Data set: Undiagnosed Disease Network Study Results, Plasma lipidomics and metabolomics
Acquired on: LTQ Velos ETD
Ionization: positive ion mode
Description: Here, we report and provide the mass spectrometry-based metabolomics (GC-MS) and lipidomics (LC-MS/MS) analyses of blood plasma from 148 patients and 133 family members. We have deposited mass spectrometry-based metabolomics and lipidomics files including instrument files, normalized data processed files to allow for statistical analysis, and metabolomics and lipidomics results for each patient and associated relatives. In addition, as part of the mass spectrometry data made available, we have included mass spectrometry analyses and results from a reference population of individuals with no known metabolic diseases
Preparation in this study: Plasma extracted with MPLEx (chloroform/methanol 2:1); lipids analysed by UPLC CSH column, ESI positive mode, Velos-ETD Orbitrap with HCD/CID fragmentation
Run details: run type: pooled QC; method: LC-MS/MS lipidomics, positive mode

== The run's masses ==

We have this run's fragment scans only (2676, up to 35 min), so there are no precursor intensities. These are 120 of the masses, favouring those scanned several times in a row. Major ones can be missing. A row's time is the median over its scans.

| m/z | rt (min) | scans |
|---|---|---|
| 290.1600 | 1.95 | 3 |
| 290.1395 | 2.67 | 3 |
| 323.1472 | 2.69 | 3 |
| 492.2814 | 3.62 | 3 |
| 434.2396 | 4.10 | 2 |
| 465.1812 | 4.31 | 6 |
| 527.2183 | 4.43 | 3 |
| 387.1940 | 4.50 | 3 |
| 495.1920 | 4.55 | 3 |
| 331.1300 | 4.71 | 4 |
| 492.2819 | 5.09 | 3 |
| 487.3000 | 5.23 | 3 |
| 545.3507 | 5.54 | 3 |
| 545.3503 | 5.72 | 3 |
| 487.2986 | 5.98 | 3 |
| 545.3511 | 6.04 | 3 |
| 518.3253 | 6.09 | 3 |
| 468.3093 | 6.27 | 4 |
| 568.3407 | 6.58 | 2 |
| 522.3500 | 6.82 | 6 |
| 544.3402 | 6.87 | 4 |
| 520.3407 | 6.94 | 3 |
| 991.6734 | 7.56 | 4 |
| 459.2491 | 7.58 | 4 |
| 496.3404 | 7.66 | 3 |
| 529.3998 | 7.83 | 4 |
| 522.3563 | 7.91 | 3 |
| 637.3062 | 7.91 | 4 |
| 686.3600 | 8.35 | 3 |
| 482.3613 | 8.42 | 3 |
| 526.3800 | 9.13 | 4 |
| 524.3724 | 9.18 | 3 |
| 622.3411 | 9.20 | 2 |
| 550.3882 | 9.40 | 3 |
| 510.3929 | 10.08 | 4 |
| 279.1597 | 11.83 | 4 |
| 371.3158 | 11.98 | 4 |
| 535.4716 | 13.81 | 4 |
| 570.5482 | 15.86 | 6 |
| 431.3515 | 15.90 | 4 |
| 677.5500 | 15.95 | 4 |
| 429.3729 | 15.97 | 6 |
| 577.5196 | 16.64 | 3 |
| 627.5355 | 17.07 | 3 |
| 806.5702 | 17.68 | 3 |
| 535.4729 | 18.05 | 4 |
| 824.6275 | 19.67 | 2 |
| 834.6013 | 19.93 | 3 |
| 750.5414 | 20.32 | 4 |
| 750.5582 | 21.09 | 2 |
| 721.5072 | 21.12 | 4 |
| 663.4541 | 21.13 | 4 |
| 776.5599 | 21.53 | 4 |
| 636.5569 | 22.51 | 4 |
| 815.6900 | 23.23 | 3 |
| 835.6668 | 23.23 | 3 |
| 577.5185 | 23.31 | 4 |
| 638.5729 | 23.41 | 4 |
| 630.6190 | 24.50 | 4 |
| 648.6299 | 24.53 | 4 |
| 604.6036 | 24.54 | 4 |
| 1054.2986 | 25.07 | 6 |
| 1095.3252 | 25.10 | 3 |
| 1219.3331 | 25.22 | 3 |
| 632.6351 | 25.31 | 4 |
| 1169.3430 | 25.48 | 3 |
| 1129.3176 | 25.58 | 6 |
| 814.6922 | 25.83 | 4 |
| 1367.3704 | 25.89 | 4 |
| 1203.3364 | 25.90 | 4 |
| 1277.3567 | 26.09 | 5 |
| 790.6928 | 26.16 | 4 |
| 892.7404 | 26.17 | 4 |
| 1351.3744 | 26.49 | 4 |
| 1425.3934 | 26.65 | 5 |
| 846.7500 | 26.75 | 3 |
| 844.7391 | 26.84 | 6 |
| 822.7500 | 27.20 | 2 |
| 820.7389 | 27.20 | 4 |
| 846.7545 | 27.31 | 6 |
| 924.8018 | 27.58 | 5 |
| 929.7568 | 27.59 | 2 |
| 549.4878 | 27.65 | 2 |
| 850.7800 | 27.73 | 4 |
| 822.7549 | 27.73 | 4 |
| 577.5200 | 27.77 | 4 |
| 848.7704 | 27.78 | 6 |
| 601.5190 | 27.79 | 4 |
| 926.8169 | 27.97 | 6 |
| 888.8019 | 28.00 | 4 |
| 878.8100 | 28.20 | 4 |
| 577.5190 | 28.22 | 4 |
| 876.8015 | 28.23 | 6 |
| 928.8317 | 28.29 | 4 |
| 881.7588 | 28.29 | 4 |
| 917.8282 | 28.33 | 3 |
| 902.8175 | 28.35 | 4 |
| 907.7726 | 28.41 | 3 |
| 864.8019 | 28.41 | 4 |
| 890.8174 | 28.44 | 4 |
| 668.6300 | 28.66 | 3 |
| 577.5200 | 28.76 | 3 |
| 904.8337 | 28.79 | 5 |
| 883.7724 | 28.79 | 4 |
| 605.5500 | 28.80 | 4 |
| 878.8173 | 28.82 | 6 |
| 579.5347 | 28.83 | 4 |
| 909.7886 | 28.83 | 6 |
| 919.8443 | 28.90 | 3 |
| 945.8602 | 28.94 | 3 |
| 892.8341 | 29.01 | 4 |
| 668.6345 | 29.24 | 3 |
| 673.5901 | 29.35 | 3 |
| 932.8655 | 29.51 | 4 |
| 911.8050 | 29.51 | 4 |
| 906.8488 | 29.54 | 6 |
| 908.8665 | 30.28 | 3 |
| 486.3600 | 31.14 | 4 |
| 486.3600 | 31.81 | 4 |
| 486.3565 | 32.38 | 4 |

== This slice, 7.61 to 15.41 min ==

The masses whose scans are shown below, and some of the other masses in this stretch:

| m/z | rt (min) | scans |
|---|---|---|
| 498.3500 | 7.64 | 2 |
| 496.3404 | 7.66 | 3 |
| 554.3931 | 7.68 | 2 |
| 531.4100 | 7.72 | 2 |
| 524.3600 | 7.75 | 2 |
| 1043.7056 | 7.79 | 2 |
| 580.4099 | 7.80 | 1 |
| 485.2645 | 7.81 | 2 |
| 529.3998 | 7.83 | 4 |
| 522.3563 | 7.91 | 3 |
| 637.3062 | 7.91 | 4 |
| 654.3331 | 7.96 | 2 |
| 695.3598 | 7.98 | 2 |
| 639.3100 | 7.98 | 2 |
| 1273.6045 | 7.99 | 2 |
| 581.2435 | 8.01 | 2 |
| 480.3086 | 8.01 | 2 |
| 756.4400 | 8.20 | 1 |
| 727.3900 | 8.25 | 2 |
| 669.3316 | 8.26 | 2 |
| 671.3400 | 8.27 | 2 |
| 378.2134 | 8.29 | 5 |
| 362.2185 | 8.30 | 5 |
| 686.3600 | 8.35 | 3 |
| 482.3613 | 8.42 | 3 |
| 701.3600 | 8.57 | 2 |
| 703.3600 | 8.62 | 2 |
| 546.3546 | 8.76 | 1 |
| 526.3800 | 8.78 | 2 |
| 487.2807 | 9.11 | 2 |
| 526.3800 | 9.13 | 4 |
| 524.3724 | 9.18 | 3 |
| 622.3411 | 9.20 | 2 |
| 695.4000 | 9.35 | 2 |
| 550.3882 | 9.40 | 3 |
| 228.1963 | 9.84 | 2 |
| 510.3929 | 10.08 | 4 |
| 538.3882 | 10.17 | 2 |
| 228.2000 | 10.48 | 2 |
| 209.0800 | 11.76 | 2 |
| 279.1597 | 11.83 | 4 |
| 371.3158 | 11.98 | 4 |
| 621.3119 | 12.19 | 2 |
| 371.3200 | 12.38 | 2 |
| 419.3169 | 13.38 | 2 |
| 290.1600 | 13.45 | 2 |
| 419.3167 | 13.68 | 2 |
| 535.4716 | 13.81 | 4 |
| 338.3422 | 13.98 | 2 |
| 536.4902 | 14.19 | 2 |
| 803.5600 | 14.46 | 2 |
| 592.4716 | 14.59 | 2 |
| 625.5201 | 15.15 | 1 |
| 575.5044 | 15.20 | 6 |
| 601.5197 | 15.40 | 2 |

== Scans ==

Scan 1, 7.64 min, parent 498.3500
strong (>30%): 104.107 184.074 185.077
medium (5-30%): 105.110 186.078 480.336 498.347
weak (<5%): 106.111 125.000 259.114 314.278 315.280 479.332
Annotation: Tentative composition C24H51NO7P+. What was isolated is the M+2 isotope of that ion. (p = 0.71)

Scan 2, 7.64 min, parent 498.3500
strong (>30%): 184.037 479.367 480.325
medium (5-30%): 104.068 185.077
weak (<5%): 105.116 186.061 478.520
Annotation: Tentative composition C24H51NO7P+. What was isolated is the M+2 isotope of that ion.

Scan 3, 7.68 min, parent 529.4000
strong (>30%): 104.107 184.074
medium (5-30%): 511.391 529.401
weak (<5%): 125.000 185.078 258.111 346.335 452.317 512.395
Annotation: Neutral losses: H2O to 511.391. By mass alone: 104.107 C5H14NO+. Possible markers: 104.107 (choline). No formula scored well. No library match.

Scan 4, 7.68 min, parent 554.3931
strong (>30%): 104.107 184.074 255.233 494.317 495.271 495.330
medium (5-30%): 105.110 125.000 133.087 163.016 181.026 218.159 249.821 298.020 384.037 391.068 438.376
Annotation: Tentative composition C26H57N3O7P+. A better scan would help confirm this. (p = 0.71).
Peak assignments: 104.107 C5H14NO+; 125.000 C2H6O4P+; 163.016 C5H8O4P+; 181.026 C5H10O5P+; 184.074 C5H15NO4P+; 255.233 C16H31O2+

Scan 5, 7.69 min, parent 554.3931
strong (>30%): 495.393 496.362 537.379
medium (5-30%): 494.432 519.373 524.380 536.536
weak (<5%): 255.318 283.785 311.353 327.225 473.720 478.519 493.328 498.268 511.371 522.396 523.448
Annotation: Tentative composition C26H57N3O7P+. A better scan would help confirm this. (p = 0.71).
Peak assignments: 495.393 C25H56N2O5P+ loss of CHNO2

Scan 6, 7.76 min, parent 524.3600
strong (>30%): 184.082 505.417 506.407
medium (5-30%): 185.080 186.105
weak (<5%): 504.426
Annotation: Tentative composition C26H53NO7P+. What was isolated is the M+2 isotope of that ion.

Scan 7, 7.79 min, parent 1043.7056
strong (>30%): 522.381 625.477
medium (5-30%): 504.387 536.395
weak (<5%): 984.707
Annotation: The ion is C52H105N2O14P2+. A better scan would help confirm this. Much of the strong signal is not assigned to this ion.

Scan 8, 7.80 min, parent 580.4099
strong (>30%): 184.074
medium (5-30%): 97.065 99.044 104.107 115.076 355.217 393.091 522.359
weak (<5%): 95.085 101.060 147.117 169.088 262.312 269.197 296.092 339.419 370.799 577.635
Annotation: Tentative composition C28H59N3O7P+. A better scan would help confirm this. (p = 0.72).
Peak assignments: 95.085 C7H11+; 97.065 C6H9O+; 99.044 C5H7O2+; 101.060 C5H9O2+; 104.107 C5H14NO+; 115.076 C6H11O2+; 147.117 C11H15+; 184.074 C5H15NO4P+

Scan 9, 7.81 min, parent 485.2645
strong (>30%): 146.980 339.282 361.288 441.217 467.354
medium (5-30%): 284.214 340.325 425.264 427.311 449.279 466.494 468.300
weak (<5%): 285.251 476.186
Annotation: The ion is C23H43NaO7P+. A better scan would help confirm this.

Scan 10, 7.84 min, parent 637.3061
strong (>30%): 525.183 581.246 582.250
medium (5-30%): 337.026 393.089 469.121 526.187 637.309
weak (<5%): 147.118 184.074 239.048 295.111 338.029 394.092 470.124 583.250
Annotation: Tentative composition C33H51O8P2+. (p = 0.58).
Peak assignments: 393.089 C15H23O8P2+; 469.121 C21H27O8P2+; 525.183 C25H35O8P2+; 581.246 C29H43O8P2+ loss of C4H8; 637.309 C33H51O8P2+ (precursor)

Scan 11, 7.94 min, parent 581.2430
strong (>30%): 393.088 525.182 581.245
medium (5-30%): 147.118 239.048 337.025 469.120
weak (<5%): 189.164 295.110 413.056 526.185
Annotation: Neutral losses: C4H8 to 525.182. By mass alone: 147.118 C11H15+. Tentative formulas, best first: C29H43O8P2+, score 0.12. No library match.

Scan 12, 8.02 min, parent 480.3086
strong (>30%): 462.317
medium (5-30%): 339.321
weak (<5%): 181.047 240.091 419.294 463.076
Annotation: Tentative composition C23H47NO7P+. A better scan would help confirm this. Much of the strong signal is not assigned to this ion.

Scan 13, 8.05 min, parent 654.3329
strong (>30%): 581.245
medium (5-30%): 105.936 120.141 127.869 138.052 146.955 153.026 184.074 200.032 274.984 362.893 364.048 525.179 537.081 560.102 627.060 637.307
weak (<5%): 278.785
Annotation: Tentative composition C33H54NO8P2+. (p = 0.58).
Peak assignments: 184.074 C5H15NO4P+; 525.179 C25H35O8P2+; 581.245 C29H43O8P2+ loss of C4H11N; 637.307 C33H51O8P2+ loss of NH3
Structure candidates for C33H50O8P2 [M+NH4]+, most likely first: CC(C)(C)c1ccc(OP2(=O)OCC3(CO2)COP(=O)(Oc2ccc(C(C)(C)C)cc2C(C)(C)C)OC3)c(C(C)(C)C)c1 (33%); none of these (67%)

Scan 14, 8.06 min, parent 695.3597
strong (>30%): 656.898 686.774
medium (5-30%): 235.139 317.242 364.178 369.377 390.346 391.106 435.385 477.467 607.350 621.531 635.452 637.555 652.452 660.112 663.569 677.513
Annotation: Tentative composition C35H57N2O8P2+. Another ion of the same compound would help confirm this. Much of the strong signal is not assigned to this ion.

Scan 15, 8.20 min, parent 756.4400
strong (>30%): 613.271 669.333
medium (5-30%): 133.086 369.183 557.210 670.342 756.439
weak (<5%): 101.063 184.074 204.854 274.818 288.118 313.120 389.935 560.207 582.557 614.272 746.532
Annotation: By mass alone: 133.086 C6H13O3+. Tentative formulas, best first: C36H70NO11S2+, score 0.45. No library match.

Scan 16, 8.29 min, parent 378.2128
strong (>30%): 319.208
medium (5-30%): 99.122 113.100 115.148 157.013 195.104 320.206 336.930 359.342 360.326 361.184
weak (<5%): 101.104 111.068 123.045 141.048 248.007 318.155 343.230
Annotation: Tentative composition C17H32NO8+. A better scan would help confirm this.

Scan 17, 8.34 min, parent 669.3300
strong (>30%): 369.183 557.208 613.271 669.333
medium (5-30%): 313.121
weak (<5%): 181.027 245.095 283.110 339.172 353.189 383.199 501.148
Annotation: Tentative formulas, best first: C41H46N2NaO5+, score 0.38. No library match.

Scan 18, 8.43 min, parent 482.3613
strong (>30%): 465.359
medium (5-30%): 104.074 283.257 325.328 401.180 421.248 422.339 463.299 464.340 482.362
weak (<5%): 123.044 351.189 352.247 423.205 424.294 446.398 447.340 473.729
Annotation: Probably LPC O-16:0, C24H52NO6P, as [M+H]+. A better scan would help confirm this. (p = 0.72).
Peak assignments: 422.339 C22H49NO4P+ loss of C2H4O2; 482.362 C24H53NO6P+ (precursor)

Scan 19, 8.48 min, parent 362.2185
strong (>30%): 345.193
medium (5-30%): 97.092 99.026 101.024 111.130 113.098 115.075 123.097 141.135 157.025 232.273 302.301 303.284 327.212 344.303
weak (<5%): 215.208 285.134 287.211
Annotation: The ion is C17H32NO7+. A better scan would help confirm this.

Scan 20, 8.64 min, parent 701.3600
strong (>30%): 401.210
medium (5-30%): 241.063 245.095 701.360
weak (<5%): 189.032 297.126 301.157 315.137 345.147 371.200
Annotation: Tentative composition C35H59O10P2+. (p = 0.75).
Peak assignments: 189.032 C7H10O4P+; 241.063 C11H14O4P+; 245.095 C11H18O4P+; 401.210 C20H34O6P+; 701.360 C35H59O10P2+ (precursor)

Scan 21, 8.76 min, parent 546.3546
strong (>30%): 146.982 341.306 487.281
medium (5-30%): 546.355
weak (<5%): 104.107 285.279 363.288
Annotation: Probably LPC 18:0, C26H54NO7P, as [M+Na]+. (p = 0.74).
Peak assignments: 146.982 C2H5NaO4P+; 341.306 C21H41O3+; 487.281 C23H45NaO7P+ loss of C3H9N; 546.355 C26H54NNaO7P+ (precursor)

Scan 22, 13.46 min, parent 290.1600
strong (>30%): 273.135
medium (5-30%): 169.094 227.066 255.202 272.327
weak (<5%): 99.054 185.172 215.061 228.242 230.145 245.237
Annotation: The ion is C13H24NO6+. A better scan would help confirm this.

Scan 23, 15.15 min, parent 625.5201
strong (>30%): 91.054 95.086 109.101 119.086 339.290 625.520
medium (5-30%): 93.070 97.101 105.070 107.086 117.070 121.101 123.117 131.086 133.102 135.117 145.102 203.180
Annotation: Likely formula C41H70O5 ([M+H-H2O]+, ion C41H69O4+). (p = 0.98). Class: Glycerolipids.
Peak assignments: 91.054 C7H7+; 93.070 C7H9+; 95.086 C7H11+; 97.101 C7H13+; 105.070 C8H9+; 107.086 C8H11+; 109.101 C8H13+; 117.070 C9H9+; 119.086 C9H11+; 121.101 C9H13+; 123.117 C9H15+; 131.086 C10H11+; 133.102 C10H13+; 135.117 C10H15+; 145.102 C11H13+; 203.180 C15H23+; 339.290 C21H39O3+; 625.520 C41H69O4+ (precursor)

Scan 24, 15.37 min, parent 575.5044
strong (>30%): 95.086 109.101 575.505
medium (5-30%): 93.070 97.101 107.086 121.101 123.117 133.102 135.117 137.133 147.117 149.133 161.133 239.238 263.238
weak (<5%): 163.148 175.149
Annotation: The ion is C37H67O4+. (p = 0.99). Class: Glycerolipids.
Peak assignments: 93.070 C7H9+; 95.086 C7H11+; 97.101 C7H13+; 107.086 C8H11+; 109.101 C8H13+; 121.101 C9H13+; 123.117 C9H15+; 133.102 C10H13+; 135.117 C10H15+; 137.133 C10H17+; 147.117 C11H15+; 149.133 C11H17+; 161.133 C12H17+; 163.148 C12H19+; 175.149 C13H19+; 239.238 C16H31O+; 263.238 C18H31O+; 575.505 C37H67O4+ (precursor)

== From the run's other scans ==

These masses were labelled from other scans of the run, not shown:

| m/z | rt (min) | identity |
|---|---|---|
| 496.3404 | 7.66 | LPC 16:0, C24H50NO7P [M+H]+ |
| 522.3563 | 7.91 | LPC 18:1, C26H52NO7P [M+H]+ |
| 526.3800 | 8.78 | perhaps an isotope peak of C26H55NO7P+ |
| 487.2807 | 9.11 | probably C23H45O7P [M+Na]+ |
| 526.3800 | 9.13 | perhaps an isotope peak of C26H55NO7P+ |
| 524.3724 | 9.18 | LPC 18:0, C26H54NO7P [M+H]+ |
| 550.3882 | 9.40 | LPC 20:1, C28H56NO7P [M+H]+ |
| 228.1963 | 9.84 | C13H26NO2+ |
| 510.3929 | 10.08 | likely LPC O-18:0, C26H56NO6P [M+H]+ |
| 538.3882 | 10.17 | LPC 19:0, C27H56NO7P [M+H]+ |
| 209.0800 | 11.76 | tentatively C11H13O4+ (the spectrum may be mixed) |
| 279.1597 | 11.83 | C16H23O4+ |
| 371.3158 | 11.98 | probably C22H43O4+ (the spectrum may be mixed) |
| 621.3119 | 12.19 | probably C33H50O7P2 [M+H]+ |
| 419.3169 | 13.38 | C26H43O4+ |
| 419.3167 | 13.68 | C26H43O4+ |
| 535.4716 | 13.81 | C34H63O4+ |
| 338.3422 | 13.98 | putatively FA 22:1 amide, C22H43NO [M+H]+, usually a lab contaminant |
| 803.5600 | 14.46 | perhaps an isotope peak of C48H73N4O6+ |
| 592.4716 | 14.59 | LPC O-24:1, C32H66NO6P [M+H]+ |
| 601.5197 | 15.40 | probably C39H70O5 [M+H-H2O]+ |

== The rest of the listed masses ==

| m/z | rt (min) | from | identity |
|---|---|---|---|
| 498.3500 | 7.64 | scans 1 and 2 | perhaps an isotope peak of C24H51NO7P+ |
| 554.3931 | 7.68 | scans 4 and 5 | tentatively C26H57N3O7P+ |
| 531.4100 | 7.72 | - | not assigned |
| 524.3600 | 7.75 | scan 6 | perhaps an isotope peak of C26H53NO7P+ |
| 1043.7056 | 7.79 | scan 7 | probably C52H105N2O14P2+ (the spectrum may be mixed) |
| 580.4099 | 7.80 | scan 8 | tentatively C28H59N3O7P+ |
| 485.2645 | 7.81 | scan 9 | probably C23H43NaO7P+ |
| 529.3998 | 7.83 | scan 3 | not assigned |
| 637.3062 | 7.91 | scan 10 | tentatively C33H51O8P2+ |
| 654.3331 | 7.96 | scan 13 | tentatively C33H54NO8P2+ |
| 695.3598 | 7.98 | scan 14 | tentatively C35H57N2O8P2+ (the spectrum may be mixed) |
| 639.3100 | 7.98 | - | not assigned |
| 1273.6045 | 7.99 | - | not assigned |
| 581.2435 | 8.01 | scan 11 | not assigned |
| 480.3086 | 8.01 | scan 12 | tentatively C23H47NO7P+ (the spectrum may be mixed) |
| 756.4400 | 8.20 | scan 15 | not assigned |
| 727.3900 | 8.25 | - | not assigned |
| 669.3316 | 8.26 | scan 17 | not assigned |
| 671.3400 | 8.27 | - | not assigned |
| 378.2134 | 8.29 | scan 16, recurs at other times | tentatively C17H32NO8+ (perhaps background, or a peak's tail) |
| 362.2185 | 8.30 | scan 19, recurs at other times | probably C17H32NO7+ (perhaps background, or a peak's tail) |
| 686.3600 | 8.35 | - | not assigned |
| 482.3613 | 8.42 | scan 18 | likely LPC O-16:0, C24H52NO6P [M+H]+ |
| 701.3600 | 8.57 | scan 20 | tentatively C35H59O10P2+ |
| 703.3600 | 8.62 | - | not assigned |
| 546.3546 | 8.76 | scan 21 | likely LPC 18:0, C26H54NO7P [M+Na]+ |
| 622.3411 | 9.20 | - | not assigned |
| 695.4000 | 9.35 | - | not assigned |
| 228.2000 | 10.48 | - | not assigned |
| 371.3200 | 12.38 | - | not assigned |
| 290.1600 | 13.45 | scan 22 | probably C13H24NO6+ |
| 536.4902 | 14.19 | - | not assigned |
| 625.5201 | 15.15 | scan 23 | probably C41H70O5 [M+H-H2O]+ |
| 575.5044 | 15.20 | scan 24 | C37H67O4+ |